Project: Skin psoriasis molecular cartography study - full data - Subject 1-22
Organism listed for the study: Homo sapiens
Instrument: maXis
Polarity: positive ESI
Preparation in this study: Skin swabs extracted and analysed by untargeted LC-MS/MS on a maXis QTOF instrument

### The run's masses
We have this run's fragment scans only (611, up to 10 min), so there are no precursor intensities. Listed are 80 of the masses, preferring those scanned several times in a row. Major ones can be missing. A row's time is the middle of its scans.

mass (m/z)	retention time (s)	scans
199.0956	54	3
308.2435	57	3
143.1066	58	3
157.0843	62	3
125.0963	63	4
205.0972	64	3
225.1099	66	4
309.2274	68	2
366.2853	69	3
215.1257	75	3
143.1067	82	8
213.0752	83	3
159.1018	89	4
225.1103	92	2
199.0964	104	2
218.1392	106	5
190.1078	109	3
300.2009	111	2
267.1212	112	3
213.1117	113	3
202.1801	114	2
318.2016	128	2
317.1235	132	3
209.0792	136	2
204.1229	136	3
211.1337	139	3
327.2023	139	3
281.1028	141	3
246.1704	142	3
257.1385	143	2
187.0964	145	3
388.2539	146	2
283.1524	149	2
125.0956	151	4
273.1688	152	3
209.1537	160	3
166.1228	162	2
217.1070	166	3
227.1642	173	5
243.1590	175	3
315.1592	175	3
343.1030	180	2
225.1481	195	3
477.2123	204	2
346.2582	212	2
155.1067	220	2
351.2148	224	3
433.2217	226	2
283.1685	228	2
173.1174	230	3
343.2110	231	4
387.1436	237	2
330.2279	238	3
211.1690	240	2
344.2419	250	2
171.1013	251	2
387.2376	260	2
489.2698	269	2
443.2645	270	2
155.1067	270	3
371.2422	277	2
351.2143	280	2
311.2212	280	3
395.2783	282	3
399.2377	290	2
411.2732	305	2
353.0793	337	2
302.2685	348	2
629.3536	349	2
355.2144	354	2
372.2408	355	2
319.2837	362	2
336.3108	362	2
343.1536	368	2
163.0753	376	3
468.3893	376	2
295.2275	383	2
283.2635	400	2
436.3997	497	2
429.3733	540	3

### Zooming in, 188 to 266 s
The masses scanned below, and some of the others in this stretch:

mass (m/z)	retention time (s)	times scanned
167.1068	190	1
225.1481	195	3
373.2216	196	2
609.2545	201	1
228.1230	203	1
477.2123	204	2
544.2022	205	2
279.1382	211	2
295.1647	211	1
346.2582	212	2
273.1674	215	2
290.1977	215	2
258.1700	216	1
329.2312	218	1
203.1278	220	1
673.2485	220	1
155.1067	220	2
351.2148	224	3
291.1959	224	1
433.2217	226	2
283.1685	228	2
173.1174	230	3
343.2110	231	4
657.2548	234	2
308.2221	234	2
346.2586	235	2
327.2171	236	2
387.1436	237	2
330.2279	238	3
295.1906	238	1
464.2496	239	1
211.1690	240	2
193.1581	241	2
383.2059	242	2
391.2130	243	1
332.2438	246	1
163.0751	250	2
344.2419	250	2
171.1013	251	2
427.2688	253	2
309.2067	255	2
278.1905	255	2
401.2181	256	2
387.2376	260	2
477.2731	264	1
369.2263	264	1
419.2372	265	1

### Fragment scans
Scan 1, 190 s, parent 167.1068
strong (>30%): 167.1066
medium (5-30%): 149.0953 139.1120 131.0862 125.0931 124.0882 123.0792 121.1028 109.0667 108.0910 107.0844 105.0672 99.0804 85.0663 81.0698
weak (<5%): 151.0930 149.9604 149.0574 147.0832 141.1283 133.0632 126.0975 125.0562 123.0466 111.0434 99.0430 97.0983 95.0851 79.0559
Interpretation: Composition C10H15O2+; not identified further. A better scan would help confirm this.

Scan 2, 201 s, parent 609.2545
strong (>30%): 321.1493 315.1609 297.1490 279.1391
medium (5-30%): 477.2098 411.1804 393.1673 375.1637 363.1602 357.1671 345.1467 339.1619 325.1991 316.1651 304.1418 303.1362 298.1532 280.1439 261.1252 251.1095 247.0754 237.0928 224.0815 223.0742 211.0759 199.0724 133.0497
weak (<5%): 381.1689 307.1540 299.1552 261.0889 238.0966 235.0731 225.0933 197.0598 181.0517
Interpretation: C30H41O13+; most likely C30H40O13 as [M+H]+. No structure assigned. Estimated probability 0.99.
Peak assignments:
  133.0497 C5H9O4+
  197.0598 C13H9O2+
  211.0759 C14H11O2+
  223.0742 C15H11O2+
  235.0731 C16H11O2+
  247.0754 C17H11O2+
  261.1252 C19H17O+
  279.1391 C19H19O2+
  297.1490 C19H21O3+
  303.1362 C21H19O2+
  315.1609 C19H23O4+
  321.1493 C21H21O3+
  325.1991 C18H29O5+
  339.1619 C14H27O9+
  357.1671 C21H25O5+
  375.1637 C17H27O9+
  381.1689 C23H25O5+
  411.1804 C24H27O6+
  477.2098 C25H33O9+

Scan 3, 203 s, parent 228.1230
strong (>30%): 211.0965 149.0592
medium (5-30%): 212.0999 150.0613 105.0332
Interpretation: Composition C11H18NO4+; not identified further. Estimated probability 1.00. Likely class: Benzene and substituted derivatives.
Peak assignments:
  105.0332 C7H5O+
  149.0592 C9H9O2+
  211.0965 C11H15O4+

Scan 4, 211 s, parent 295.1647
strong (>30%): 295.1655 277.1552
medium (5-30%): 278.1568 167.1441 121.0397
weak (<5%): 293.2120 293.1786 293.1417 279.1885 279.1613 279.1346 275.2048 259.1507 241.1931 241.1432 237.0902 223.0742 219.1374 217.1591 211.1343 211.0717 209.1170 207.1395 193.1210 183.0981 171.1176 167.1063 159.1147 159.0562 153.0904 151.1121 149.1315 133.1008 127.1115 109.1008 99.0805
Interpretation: Best ion formula, uncertain: C15H23N2O4+. Estimated probability 0.60.
Peak assignments:
  99.0805 C6H11O+
  109.1008 C8H13+
  121.0397 C6H5N2O+
  127.1115 C8H15O+
  151.1121 C10H15O+
  153.0904 C9H13O2+
  159.0562 C9H7N2O+
  209.1170 C12H17O3+
  219.1374 C14H19O2+
  277.1552 C15H21N2O3+
  279.1346 C14H19N2O4+
  295.1655 C15H23N2O4+ (precursor)

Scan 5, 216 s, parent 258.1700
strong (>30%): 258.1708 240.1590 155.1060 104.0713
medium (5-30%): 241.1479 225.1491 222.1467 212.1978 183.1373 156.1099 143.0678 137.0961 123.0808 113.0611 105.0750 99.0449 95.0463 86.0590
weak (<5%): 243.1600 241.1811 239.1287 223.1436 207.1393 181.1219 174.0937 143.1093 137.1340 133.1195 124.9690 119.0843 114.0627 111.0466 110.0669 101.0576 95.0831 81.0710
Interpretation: C13H24NO4+; most likely C13H23NO4 as [M+H]+. No structure assigned. Estimated probability 0.84.
Peak assignments:
  81.0710 C6H9+
  86.0590 C4H8NO+
  99.0449 C5H7O2+
  104.0713 C4H10NO2+
  119.0843 C9H11+
  123.0808 C8H11O+
  137.0961 C9H13O+
  155.1060 C9H15O2+
  181.1219 C11H17O2+
  183.1373 C11H19O2+
  222.1467 C13H20NO2+
  240.1590 C13H22NO3+
  258.1708 C13H24NO4+ (precursor)

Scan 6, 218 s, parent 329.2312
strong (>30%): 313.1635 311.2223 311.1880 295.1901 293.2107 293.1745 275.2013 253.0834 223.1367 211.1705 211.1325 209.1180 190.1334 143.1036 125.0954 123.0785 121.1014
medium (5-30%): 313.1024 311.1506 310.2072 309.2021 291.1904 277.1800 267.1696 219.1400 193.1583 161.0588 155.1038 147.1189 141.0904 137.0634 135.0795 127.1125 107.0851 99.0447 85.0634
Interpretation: Composition C18H33O5+; not identified further. Estimated probability 0.94.
Peak assignments:
  85.0634 C5H9O+
  99.0447 C5H7O2+
  107.0851 C8H11+
  121.1014 C9H13+
  125.0954 C8H13O+
  127.1125 C8H15O+
  135.0795 C9H11O+
  141.0904 C8H13O2+
  161.0588 C10H9O2+
  193.1583 C13H21O+
  211.1325 C12H19O3+
  211.1705 C13H23O2+
  275.2013 C18H27O2+
  277.1800 C17H25O3+
  293.2107 C18H29O3+
  295.1901 C17H27O4+
  311.2223 C18H31O4+

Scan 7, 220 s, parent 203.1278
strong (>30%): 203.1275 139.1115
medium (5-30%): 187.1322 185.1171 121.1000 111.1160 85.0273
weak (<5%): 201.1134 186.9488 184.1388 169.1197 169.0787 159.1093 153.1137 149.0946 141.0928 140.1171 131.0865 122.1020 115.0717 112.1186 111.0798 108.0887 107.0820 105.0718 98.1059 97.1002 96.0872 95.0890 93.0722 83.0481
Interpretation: Composition C10H19O4+; not identified further. Estimated probability 1.00.
Peak assignments:
  83.0481 C5H7O+
  85.0273 C4H5O2+
  97.1002 C7H13+
  111.0798 C7H11O+
  111.1160 C8H15+
  121.1000 C9H13+
  131.0865 C10H11+
  139.1115 C9H15O+
  149.0946 C10H13O+
  185.1171 C10H17O3+
  203.1275 C10H19O4+ (precursor)

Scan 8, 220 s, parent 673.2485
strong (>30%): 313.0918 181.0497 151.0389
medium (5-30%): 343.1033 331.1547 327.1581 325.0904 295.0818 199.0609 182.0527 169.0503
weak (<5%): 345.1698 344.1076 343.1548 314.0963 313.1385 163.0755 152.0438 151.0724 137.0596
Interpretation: Composition C34H41O14+; not identified further. Estimated probability 0.97.
Peak assignments:
  137.0596 C8H9O2+
  151.0389 C8H7O3+
  169.0503 C8H9O4+
  181.0497 C9H9O4+
  199.0609 C9H11O5+
  295.0818 C14H15O7+
  313.0918 C14H17O8+
  325.0904 C15H17O8+
  327.1581 C20H23O4+
  331.1547 C19H23O5+
  343.1033 C15H19O9+

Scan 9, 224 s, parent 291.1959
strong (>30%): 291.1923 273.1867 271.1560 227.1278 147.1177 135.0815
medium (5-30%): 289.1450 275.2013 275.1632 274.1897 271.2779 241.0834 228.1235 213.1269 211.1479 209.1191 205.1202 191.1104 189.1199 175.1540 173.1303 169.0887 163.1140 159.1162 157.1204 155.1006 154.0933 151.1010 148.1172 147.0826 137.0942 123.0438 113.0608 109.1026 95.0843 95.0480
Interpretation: By mass alone: 159.1162 C12H15+, 147.1177 C11H15+.

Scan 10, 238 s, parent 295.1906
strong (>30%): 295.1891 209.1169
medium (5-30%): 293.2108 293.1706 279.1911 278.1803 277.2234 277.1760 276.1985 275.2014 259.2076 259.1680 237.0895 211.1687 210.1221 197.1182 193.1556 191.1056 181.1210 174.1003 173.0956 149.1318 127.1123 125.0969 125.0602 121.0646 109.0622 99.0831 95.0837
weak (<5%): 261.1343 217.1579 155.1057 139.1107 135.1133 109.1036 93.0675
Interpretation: Composition C17H27O4+; not identified further. Estimated probability 0.95.
Peak assignments:
  121.0646 C8H9O+
  125.0602 C7H9O2+
  125.0969 C8H13O+
  127.1123 C8H15O+
  139.1107 C9H15O+
  149.1318 C11H17+
  155.1057 C9H15O2+
  181.1210 C11H17O2+
  191.1056 C12H15O2+
  197.1182 C11H17O3+
  209.1169 C12H17O3+
  211.1687 C13H23O2+
  217.1579 C15H21O+
  259.1680 C17H23O2+
  295.1891 C17H27O4+ (precursor)

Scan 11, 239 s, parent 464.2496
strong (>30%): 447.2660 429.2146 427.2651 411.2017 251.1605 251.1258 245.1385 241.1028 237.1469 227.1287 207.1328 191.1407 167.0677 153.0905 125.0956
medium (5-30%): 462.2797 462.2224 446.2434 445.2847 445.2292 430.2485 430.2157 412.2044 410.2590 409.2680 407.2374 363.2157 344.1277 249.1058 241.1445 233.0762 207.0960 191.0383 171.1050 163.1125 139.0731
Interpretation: Precursor loses H2O + NH3 to 429.2146. By mass alone: 163.1125 C11H15O+.

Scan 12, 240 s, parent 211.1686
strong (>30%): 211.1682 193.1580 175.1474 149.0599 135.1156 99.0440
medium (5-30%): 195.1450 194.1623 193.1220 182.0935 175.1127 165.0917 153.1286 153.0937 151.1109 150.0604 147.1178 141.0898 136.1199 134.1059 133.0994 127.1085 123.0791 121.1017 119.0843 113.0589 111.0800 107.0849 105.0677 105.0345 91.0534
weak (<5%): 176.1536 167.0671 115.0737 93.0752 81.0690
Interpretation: C13H23O2+; most likely C13H22O2 as [M+H]+. No structure assigned. Estimated probability 0.92.
Peak assignments:
  81.0690 C6H9+
  91.0534 C7H7+
  99.0440 C5H7O2+
  107.0849 C8H11+
  111.0800 C7H11O+
  113.0589 C6H9O2+
  121.1017 C9H13+
  123.0791 C8H11O+
  135.1156 C10H15+
  141.0898 C8H13O2+
  147.1178 C11H15+
  151.1109 C10H15O+
  175.1474 C13H19+
  193.1580 C13H21O+
  211.1682 C13H23O2+ (precursor)

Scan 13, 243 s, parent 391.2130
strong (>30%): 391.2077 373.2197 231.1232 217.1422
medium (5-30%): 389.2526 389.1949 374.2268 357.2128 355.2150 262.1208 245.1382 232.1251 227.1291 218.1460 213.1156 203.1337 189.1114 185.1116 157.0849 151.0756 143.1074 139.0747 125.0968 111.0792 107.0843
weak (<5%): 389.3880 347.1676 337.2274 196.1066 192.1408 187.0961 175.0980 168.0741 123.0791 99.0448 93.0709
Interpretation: By mass alone: 143.1074 C8H15O2+, 125.0968 C8H13O+, 99.0448 C5H7O2+, 93.0709 C7H9+.

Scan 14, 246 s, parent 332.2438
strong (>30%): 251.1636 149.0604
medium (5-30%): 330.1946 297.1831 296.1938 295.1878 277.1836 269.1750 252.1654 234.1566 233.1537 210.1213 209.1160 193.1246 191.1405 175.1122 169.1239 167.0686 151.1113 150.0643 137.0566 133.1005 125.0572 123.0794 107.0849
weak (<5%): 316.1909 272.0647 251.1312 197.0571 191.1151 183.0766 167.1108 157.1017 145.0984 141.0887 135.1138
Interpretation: Best ion formula, uncertain: C17H34NO5+. Estimated probability 0.58.
Peak assignments:
  107.0849 C8H11+
  123.0794 C8H11O+
  133.1005 C10H13+
  149.0604 C9H9O2+
  151.1113 C10H15O+
  157.1017 C12H13+
  175.1122 C12H15O+
  233.1537 C15H21O2+
  251.1636 C15H23O3+
  269.1750 C15H25O4+

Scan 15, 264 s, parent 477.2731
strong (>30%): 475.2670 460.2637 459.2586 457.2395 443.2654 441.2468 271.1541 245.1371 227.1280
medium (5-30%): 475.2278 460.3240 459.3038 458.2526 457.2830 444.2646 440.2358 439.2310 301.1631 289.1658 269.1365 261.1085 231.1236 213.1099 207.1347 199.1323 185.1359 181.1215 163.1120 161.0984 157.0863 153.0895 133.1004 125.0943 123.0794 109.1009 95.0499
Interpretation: By mass alone: 163.1120 C11H15O+, 157.0863 C8H13O3+, 133.1004 C10H13+, 109.1009 C8H13+, 95.0499 C6H7O+.

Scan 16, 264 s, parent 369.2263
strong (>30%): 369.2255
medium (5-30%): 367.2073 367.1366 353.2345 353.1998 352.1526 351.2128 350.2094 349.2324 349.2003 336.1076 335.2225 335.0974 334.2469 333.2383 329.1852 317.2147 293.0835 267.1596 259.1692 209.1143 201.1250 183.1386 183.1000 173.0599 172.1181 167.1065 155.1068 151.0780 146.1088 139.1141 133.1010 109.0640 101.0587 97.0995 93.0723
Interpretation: Best ion formula, uncertain: C20H33O6+. This ion alone may not settle the call.

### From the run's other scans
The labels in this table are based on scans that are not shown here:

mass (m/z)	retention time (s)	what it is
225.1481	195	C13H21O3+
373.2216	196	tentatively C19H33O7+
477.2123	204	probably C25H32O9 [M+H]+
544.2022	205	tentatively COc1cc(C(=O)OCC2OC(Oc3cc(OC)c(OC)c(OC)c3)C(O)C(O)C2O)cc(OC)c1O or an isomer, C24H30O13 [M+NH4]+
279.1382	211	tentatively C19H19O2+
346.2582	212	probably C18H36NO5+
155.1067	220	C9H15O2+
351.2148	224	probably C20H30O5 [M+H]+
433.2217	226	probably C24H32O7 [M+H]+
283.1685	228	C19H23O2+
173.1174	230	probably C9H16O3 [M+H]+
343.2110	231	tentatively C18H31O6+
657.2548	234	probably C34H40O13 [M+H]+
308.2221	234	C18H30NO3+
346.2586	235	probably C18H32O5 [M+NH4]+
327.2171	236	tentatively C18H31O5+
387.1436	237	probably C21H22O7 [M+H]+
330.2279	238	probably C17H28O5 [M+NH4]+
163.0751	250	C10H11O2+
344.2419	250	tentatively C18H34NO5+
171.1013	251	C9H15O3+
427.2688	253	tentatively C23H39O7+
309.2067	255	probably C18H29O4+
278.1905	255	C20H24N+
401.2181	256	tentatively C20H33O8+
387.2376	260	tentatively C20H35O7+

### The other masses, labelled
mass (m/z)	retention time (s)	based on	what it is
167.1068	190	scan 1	probably C10H15O2+
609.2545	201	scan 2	probably C30H40O13 [M+H]+
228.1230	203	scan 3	C11H18NO4+
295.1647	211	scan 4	tentatively C15H23N2O4+
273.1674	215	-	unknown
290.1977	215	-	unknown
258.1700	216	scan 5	probably C13H23NO4 [M+H]+
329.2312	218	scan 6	C18H33O5+
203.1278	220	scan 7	C10H19O4+
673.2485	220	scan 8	C34H41O14+
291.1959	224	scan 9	unknown
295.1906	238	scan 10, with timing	probably [M+H-H2O]+ of the molecule that gives 330.2279 (C17H28O5)
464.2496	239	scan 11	unknown
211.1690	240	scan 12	probably C13H22O2 [M+H]+
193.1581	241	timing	probably [M+H-H2O]+ of the molecule that gives 211.1690 (C13H22O2)
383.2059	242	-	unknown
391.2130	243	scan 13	unknown
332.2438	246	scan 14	tentatively C17H34NO5+
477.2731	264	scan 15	unknown
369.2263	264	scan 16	tentatively C20H33O6+
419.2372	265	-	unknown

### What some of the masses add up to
- At 238 s, 2 masses probably come from one molecule, C17H28O5: 330.2279 [M+NH4]+ and 295.1906 [M+H-H2O]+.
- At 240 s, 2 masses probably come from one molecule, C13H22O2: 211.1690 [M+H]+ and 193.1581 [M+H-H2O]+.